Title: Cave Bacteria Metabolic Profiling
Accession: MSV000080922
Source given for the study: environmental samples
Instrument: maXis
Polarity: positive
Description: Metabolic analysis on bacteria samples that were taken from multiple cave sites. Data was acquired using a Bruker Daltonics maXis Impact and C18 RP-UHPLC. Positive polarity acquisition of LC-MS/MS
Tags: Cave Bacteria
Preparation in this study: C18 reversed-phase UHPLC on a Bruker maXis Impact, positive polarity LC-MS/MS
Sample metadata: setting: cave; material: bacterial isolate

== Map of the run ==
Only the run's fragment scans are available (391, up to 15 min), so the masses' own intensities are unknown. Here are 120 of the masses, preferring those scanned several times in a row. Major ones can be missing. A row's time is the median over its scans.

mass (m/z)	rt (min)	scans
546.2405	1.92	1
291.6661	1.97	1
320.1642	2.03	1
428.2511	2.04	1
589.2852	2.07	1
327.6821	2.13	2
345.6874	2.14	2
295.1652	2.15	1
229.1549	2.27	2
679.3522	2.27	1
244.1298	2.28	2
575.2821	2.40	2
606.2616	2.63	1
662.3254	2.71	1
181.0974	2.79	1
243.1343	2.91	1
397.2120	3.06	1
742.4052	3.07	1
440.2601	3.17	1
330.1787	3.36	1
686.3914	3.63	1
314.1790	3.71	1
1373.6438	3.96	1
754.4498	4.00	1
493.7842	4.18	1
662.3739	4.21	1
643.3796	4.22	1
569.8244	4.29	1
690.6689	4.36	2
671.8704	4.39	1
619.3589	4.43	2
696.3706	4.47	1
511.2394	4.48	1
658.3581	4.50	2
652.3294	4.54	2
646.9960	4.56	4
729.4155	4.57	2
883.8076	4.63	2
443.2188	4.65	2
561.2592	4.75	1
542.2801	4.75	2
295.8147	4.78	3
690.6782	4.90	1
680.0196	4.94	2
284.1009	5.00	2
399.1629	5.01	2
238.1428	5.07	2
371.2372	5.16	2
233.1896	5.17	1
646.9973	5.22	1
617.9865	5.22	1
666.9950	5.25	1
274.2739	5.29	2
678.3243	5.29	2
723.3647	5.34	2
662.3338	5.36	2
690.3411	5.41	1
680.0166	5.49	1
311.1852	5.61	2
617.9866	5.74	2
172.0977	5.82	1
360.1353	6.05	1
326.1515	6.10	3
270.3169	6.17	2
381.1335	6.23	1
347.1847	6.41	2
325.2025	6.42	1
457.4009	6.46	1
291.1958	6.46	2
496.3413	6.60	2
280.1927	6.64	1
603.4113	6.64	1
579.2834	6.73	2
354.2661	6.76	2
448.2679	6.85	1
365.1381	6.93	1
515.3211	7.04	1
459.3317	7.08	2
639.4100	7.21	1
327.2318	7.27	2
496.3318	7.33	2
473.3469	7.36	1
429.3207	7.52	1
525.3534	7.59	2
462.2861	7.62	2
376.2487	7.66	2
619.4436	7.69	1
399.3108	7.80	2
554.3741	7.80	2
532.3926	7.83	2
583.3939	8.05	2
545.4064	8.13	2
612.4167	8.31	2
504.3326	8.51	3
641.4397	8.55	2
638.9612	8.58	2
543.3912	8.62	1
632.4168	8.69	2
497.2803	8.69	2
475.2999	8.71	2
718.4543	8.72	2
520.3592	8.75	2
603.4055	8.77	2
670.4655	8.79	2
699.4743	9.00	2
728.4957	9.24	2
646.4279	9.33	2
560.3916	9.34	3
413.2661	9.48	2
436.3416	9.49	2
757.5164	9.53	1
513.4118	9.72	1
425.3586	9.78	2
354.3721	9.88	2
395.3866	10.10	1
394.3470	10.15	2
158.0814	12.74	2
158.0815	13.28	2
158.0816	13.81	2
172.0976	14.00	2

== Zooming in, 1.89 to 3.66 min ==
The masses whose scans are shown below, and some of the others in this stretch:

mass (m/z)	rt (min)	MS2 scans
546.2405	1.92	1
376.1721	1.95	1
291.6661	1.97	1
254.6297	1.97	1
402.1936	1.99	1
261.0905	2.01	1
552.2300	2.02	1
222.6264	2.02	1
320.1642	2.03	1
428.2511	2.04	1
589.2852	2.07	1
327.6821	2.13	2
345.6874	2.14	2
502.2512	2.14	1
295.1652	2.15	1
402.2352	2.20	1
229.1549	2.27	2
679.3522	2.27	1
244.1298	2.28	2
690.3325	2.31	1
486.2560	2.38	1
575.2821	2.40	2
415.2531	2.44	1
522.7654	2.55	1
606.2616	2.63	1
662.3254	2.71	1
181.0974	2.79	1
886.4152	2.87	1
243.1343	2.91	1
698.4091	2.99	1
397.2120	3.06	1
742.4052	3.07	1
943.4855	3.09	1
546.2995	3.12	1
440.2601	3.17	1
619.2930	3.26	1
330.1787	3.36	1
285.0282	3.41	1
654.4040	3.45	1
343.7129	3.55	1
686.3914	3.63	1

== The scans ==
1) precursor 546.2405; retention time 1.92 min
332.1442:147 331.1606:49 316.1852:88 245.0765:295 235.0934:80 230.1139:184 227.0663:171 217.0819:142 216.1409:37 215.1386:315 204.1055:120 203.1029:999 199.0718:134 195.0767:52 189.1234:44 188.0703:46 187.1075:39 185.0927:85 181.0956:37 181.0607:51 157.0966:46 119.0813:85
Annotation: Ion C22H36N5O11+, likely [M+H]+ of C22H35N5O11; structure open. Estimated probability 0.88.
Peaks:
119.0813: C4H11N2O2+
157.0966: C7H13N2O2+
181.0607: C8H9N2O3+
185.0927: C8H13N2O3+
188.0703: C11H10NO2+
189.1234: C8H17N2O3+
195.0767: C9H11N2O3+
199.0718: C8H11N2O4+
203.1029: C8H15N2O4+
215.1386: C10H19N2O3+
217.0819: C8H13N2O5+
227.0663: C9H11N2O5+
230.1139: C9H16N3O4+
235.0934: C8H15N2O6+
245.0765: C9H13N2O6+
Possible structures for C22H35N5O11 [M+H]+ (probability):
0.13 CC(C)C(NC(=O)C(CCC(=O)O)NC(=O)C(N)CC(=O)O)C(=O)N1CCCC1C(=O)NC(CO)C(=O)O (in silico)
0.04 CC(C)C(NC(=O)C(CC(=O)O)NC(=O)C(N)CCC(=O)O)C(=O)N1CCCC1C(=O)NC(CO)C(=O)O (in silico)
0.83 something else

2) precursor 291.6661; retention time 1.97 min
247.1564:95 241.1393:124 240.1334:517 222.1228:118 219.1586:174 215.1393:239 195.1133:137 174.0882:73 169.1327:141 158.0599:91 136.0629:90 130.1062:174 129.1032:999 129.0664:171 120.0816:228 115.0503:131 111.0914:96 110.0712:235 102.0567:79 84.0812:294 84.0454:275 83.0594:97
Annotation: Fragments with one fitting formula: 84.0812 C5H10N+, 84.0454 C4H6NO+. Formula: undetermined. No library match.

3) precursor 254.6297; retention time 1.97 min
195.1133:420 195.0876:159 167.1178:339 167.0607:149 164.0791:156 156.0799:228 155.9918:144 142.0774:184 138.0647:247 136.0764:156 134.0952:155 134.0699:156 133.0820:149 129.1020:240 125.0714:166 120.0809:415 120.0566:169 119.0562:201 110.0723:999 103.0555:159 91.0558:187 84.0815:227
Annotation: Formula: undetermined. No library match.

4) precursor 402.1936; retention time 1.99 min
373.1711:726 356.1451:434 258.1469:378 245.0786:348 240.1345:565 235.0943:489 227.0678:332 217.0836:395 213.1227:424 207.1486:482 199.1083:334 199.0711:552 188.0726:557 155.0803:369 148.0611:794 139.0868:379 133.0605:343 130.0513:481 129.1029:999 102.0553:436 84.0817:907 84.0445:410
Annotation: Fragments with one fitting formula: 102.0553 C4H8NO2+, 84.0817 C5H10N+. Formula: undetermined. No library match.

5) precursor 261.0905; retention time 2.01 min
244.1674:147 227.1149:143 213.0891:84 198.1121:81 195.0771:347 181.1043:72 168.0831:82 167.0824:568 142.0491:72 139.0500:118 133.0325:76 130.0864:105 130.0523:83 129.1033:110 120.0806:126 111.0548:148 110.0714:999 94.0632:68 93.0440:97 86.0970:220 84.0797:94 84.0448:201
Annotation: Tentatively PyroGlu-Met, CSCCC(NC(=O)C1CCC(=O)N1)C(=O)O or a related isomer (C10H16N2O4S, [M+H]+). Estimated probability 0.58.
Peaks:
84.0448: C4H6NO+
84.0797: C5H10N+
86.0970: C5H12N+
93.0440: C5H5N2+
111.0548: C5H7N2O+
120.0806: C8H10N+
129.1033: C6H13N2O+
130.0864: C6H12NO2+
133.0325: C5H9O2S+
139.0500: C6H7N2O2+
142.0491: C6H8NO3+
167.0824: C8H11N2O2+
195.0771: C9H11N2O3+
198.1121: C10H16NO3+
Possible structures for C10H16N2O4S [M+H]+ (probability):
0.22 PyroGlu-Met, CSCCC(NC(=O)C1CCC(=O)N1)C(=O)O
0.78 something else

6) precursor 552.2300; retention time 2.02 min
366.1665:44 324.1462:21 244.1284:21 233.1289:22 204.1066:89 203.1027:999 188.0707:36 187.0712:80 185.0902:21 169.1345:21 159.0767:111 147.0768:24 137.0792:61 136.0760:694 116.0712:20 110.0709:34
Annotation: Tentatively CC(NC(=O)C(N)CC(=O)O)C(=O)NC(Cc1ccc(O)cc1)C(=O)N1CCCC1C(=O)NC(CO)C(=O)O or a related isomer (C24H33N5O10, [M+H]+). Estimated probability 0.54. Likely class: Polypeptides.
Peaks:
136.0760: C8H10NO+
159.0767: C6H11N2O3+
187.0712: C7H11N2O4+
203.1027: C8H15N2O4+

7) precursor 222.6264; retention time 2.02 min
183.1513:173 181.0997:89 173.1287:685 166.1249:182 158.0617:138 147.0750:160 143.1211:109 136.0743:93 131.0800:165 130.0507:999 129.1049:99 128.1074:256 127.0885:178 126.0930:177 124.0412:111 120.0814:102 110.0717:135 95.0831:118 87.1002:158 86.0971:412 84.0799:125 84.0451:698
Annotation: Formula: undetermined. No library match.

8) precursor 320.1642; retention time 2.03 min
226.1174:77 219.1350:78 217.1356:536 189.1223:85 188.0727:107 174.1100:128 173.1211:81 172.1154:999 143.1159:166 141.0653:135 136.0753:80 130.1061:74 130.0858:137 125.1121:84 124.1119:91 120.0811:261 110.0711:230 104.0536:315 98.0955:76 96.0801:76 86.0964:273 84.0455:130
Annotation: Fragments with one fitting formula: 98.0955 C6H12N+, 86.0964 C5H12N+, 84.0455 C4H6NO+. Tentative formulas, best first: C13H26N3O4S+, score 0.13. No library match.

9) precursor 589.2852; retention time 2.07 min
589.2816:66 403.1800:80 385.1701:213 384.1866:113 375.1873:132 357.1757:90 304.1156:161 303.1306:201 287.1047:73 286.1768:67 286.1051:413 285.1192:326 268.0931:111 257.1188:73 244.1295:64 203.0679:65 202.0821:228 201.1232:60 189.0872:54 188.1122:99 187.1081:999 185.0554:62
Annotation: Best ion formula, uncertain: C24H41N6O11+. Estimated probability 0.55.
Peaks:
187.1081: C8H15N2O3+
201.1232: C9H17N2O3+
202.0821: C7H12N3O4+
244.1295: C10H18N3O4+
268.0931: C11H14N3O5+
286.1768: C13H24N3O4+
589.2816: C24H41N6O11+ (precursor)

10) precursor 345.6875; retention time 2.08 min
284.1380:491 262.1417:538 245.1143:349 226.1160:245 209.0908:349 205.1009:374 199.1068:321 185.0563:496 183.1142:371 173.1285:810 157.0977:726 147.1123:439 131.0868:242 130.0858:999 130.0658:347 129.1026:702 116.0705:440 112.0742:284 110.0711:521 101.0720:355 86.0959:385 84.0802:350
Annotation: Fragments with one fitting formula: 116.0705 C5H10NO2+, 101.0720 C4H9N2O+, 86.0959 C5H12N+, 84.0802 C5H10N+. Formula: undetermined. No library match.

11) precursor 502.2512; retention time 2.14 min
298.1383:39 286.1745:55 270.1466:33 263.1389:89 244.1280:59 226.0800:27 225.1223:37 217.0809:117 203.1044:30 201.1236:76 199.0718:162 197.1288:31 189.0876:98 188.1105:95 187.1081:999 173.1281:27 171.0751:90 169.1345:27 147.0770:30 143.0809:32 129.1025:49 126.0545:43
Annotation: Ion C21H36N5O9+, likely [M+H]+ of C21H35N5O9; structure open. This scan alone may not settle the call. Estimated probability 0.80.
Peaks:
126.0545: C6H8NO2+
129.1025: C6H13N2O+
187.1081: C8H15N2O3+
189.0876: C7H13N2O4+
199.0718: C8H11N2O4+
201.1236: C9H17N2O3+
217.0809: C8H13N2O5+
263.1389: C14H19N2O3+

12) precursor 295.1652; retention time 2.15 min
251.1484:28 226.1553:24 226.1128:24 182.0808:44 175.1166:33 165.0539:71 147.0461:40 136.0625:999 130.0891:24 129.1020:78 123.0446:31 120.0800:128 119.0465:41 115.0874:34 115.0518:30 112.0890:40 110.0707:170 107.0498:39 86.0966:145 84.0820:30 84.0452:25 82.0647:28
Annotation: Tentatively H-Leu-Tyr-OH, CC(C)CC(N)C(=O)NC(Cc1ccc(O)cc1)C(=O)O or a related isomer (C15H22N2O4, [M+H]+). Estimated probability 0.63. Likely class: Carboxylic acids and derivatives.
Peaks:
86.0966: C5H12N+
119.0465: C3H7N2O3+
120.0800: C8H10N+
129.1020: C6H13N2O+
147.0461: C9H7O2+
165.0539: C9H9O3+
182.0808: C9H12NO3+
Possible structures for C15H22N2O4 [M+H]+ (probability):
0.10 H-Leu-Tyr-OH, CC(C)CC(N)C(=O)NC(Cc1ccc(O)cc1)C(=O)O
0.04 Ile-Tyr, CCC(C)C(N)C(=O)NC(Cc1ccc(O)cc1)C(=O)O
0.86 something else

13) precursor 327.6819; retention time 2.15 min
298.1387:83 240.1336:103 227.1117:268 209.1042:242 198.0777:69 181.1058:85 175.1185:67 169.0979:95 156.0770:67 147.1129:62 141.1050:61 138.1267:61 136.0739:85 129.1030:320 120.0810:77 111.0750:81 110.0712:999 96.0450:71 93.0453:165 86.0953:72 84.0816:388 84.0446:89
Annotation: Fragments with one fitting formula: 86.0953 C5H12N+, 84.0816 C5H10N+. Formula: undetermined. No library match.

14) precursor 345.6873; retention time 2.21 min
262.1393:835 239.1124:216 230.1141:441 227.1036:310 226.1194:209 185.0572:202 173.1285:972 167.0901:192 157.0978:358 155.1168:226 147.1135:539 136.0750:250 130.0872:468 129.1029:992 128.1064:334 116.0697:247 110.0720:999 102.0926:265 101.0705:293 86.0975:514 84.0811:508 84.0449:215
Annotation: Fragments with one fitting formula: 116.0697 C5H10NO2+, 101.0705 C4H9N2O+, 86.0975 C5H12N+, 84.0811 C5H10N+, 84.0449 C4H6NO+. Formula: undetermined. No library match.

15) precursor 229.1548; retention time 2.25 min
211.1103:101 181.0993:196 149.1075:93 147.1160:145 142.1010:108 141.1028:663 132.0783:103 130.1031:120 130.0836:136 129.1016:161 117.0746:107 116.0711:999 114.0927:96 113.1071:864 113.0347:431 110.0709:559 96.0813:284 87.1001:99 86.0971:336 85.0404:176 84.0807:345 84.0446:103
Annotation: Ion C11H21N2O3+, likely [M+H]+ of C11H20N2O3; structure open. This scan alone may not settle the call. Estimated probability 0.77.
Peaks:
84.0446: C4H6NO+
84.0807: C5H10N+
85.0404: C3H5N2O+
86.0971: C5H12N+
96.0813: C6H10N+
113.0347: C4H5N2O2+
113.1071: C6H13N2+
114.0927: C6H12NO+
116.0711: C5H10NO2+
129.1016: C6H13N2O+
141.1028: C7H13N2O+
149.1075: C9H13N2+
181.0993: C9H13N2O2+

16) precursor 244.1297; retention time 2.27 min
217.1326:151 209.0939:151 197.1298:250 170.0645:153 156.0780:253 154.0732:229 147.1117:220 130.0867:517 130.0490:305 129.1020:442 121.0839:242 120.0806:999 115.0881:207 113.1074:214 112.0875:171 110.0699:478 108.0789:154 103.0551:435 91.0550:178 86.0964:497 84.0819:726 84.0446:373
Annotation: Precursor loses H2O + NH3 to 209.0939, C5H7NO3 to 115.0881, C5H8O4 to 112.0875. Tentative formulas, best first: C10H18N3O4+, score 0.53. The first would be C10H17N3O4 as [M+H]+. Under C10H18N3O4+: assigned product ions: 209.0939 C10H13N2O3+, 156.0780 C6H10N3O2+, 147.1117 C6H15N2O2+, 130.0867 C6H12NO2+, 130.0490 C5H8NO3+, 129.1020 C6H13N2O+, 120.0806 C8H10N+, 115.0881 C5H11N2O+, 113.1074 C6H13N2+, 112.0875 C5H10N3+, 110.0699 C5H8N3+, 103.0551 C8H7+, 91.0550 C7H7+, 86.0964 C5H12N+, 84.0819 C5H10N+, 84.0446 C4H6NO+. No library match.

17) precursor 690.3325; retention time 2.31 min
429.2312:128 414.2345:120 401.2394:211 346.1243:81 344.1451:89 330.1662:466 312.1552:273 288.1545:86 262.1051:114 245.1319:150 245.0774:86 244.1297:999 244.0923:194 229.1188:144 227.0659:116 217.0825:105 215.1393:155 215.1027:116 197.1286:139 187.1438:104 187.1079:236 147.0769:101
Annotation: Ion C28H48N7O13+, likely [M+H]+ of C28H47N7O13; structure open. Estimated probability 0.79.
Peaks:
147.0769: C5H11N2O3+
187.1079: C8H15N2O3+
187.1438: C9H19N2O2+
197.1286: C10H17N2O2+
215.1393: C10H19N2O3+

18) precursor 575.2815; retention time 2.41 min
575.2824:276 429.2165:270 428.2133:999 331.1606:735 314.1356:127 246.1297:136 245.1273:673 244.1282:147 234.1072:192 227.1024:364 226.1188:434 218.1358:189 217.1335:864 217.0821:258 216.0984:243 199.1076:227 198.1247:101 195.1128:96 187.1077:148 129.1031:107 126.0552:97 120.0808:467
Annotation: Likely NC(=O)CCC(NC(=O)C1CCCN1C(=O)C1CCCN1C(=O)C(N)Cc1ccccc1)C(=O)NC(CO)C(=O)O or a close isomer (C27H38N6O8, [M+H]+). Estimated probability 0.75.
Peaks:
120.0808: C8H10N+
126.0552: C6H8NO2+
129.1031: C6H13N2O+
187.1077: C8H15N2O3+
195.1128: C10H15N2O2+
198.1247: C9H16N3O2+
199.1076: C9H15N2O3+
216.0984: C8H14N3O4+
217.1335: C13H17N2O+
226.1188: C10H16N3O3+
234.1072: C8H16N3O5+
575.2824: C27H39N6O8+ (precursor)

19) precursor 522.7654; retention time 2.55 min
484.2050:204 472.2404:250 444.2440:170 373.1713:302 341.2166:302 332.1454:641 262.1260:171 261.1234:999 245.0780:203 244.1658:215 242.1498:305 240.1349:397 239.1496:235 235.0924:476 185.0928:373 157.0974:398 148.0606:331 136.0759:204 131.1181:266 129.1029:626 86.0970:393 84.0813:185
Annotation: Fragments with one fitting formula: 86.0970 C5H12N+, 84.0813 C5H10N+. Formula: undetermined. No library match.

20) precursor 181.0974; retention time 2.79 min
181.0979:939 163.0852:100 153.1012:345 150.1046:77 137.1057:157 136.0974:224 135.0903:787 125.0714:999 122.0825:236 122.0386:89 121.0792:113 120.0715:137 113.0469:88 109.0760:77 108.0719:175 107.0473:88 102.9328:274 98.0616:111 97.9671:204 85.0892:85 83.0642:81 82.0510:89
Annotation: Best ion formula, uncertain: C9H13N2O2+. Estimated probability 0.89.
Peaks:
98.0616: C5H8NO+
107.0473: C7H7O+
125.0714: C6H9N2O+
135.0903: C8H11N2+
137.1057: C8H13N2+
153.1012: C8H13N2O+
163.0852: C9H11N2O+
181.0979: C9H13N2O2+ (precursor)

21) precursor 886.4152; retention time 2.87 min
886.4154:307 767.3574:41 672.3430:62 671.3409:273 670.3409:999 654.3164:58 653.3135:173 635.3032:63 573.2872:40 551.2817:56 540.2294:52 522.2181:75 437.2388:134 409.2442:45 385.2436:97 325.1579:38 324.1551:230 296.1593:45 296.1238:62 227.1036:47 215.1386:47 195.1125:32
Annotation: Ion C37H60N9O16+, likely [M+H]+ of C37H59N9O16; structure open. Estimated probability 0.80.
Peaks:
767.3574: C33H51N8O13+
886.4154: C37H60N9O16+ (precursor)

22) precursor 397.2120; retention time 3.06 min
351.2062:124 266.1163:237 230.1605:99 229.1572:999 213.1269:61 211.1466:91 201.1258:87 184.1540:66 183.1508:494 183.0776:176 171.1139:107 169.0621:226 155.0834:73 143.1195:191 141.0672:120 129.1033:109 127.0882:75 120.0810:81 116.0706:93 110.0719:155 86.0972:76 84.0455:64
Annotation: Ion C18H29N4O6+, likely [M+H]+ of C18H28N4O6; structure open. This scan alone may not settle the call. Estimated probability 0.71.
Peaks:
84.0455: C4H6NO+
86.0972: C5H12N+
110.0719: C5H8N3+
116.0706: C5H10NO2+
120.0810: C8H10N+
127.0882: C6H11N2O+
129.1033: C6H13N2O+
141.0672: C6H9N2O2+
143.1195: C7H15N2O+
155.0834: C7H11N2O2+
169.0621: C7H9N2O3+
171.1139: C8H15N2O2+
183.0776: C8H11N2O3+
183.1508: C10H19N2O+
213.1269: C15H17O+
351.2062: C17H27N4O4+

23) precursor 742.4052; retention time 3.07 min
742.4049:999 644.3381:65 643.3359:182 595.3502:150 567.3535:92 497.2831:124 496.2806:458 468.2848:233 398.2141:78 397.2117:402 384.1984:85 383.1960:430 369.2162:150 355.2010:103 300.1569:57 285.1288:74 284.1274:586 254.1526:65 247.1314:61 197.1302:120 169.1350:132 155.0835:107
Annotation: Tentatively CCC(C)C(NC(=O)C(CCC(=O)O)NC(=O)CNC(=O)C1CCCN1C(=O)C(N)C(C)C)C(=O)NC(C(=O)NC(CCC(=O)O)C(=O)O)C(C)C or a related isomer (C33H55N7O12, [M+H]+). Estimated probability 0.62.
Peaks:
169.1350: C9H17N2O+
197.1302: C10H17N2O2+
643.3359: C28H47N6O11+
742.4049: C33H56N7O12+ (precursor)

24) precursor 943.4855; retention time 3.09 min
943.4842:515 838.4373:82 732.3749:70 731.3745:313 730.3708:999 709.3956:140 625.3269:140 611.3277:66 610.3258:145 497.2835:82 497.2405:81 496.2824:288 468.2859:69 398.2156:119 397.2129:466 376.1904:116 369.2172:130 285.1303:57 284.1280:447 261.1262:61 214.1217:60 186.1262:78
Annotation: Best ion formula, uncertain: C40H67N10O16+. Estimated probability 0.55.
Peaks:
186.1262: C13H16N+
214.1217: C14H16NO+
943.4842: C40H67N10O16+ (precursor)

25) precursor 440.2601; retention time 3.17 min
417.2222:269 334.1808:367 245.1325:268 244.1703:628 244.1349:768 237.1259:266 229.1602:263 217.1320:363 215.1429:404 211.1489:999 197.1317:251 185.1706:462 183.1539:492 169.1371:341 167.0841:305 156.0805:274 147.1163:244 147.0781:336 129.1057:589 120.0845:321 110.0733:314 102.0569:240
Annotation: Fragments with one fitting formula: 102.0569 C4H8NO2+. Formula: undetermined. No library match.

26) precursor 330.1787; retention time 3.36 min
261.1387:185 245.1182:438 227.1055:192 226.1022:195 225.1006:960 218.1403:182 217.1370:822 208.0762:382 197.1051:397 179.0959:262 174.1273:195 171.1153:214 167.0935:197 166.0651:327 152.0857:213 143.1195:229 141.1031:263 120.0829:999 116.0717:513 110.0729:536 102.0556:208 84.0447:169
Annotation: Fragments with one fitting formula: 116.0717 C5H10NO2+, 102.0556 C4H8NO2+. Formula: undetermined. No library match.

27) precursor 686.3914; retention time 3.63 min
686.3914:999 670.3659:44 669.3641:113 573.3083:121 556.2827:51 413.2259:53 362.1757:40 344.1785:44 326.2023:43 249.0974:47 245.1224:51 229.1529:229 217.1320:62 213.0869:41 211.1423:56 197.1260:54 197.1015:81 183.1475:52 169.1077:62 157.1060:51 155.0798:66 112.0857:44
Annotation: Tentatively CCC(C)C(NC(=O)C1CCCN1C(=O)C(Cc1ccccc1)NC(=O)C1CCCN1C(=O)CNC(=O)C(N)CCCNC(=N)N)C(=O)O or a related isomer (C33H51N9O7, [M+H]+). Estimated probability 0.51.
Peaks:
112.0857: C5H10N3+
169.1077: C7H13N4O+
686.3914: C33H52N9O7+ (precursor)
Possible structures for C33H51N9O7 [M+H]+ (probability):
0.36 CCC(C)C(NC(=O)C1CCCN1C(=O)C(Cc1ccccc1)NC(=O)C1CCCN1C(=O)CNC(=O)C(N)CCCNC(=N)N)C(=O)O
0.64 something else

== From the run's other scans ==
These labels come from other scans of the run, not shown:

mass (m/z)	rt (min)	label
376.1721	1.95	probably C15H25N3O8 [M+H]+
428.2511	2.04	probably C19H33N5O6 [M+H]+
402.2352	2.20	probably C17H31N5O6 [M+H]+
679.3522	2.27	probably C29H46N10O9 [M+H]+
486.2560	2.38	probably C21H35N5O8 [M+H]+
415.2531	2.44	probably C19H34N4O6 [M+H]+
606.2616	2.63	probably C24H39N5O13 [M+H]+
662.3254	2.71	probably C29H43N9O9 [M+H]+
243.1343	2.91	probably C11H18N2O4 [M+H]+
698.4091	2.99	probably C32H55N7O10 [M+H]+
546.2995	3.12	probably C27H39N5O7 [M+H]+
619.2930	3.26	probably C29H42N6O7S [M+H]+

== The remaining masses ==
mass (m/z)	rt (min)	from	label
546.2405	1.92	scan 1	probably C22H35N5O11 [M+H]+
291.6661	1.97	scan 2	unknown
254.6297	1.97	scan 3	unknown
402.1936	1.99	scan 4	unknown
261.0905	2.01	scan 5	tentatively PyroGlu-Met or an isomer, C10H16N2O4S [M+H]+
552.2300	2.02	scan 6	tentatively CC(NC(=O)C(N)CC(=O)O)C(=O)NC(Cc1ccc(O)cc1)C(=O)N1CCCC1C(=O)NC(CO)C(=O)O or an isomer, C24H33N5O10 [M+H]+
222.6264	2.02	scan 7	unknown
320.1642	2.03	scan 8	unknown
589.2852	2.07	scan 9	tentatively C24H41N6O11+
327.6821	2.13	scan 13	unknown
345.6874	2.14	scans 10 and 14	unknown
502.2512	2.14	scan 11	probably C21H35N5O9 [M+H]+
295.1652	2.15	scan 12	tentatively H-Leu-Tyr-OH or an isomer, C15H22N2O4 [M+H]+
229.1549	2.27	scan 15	probably C11H20N2O3 [M+H]+
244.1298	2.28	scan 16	unknown
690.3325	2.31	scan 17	probably C28H47N7O13 [M+H]+
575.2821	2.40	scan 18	likely NC(=O)CCC(NC(=O)C1CCCN1C(=O)C1CCCN1C(=O)C(N)Cc1ccccc1)C(=O)NC(CO)C(=O)O or an isomer, C27H38N6O8 [M+H]+
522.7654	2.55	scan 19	unknown
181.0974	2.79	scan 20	tentatively C9H13N2O2+
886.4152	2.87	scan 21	probably C37H59N9O16 [M+H]+
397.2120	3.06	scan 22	probably C18H28N4O6 [M+H]+
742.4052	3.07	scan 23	tentatively CCC(C)C(NC(=O)C(CCC(=O)O)NC(=O)CNC(=O)C1CCCN1C(=O)C(N)C(C)C)C(=O)NC(C(=O)NC(CCC(=O)O)C(=O)O)C(C)C or an isomer, C33H55N7O12 [M+H]+
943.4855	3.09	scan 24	tentatively C40H67N10O16+
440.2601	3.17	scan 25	unknown
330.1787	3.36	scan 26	unknown
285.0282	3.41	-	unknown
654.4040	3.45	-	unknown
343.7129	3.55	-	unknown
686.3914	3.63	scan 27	tentatively CCC(C)C(NC(=O)C1CCCN1C(=O)C(Cc1ccccc1)NC(=O)C1CCCN1C(=O)CNC(=O)C(N)CCCNC(=N)N)C(=O)O or an isomer, C33H51N9O7 [M+H]+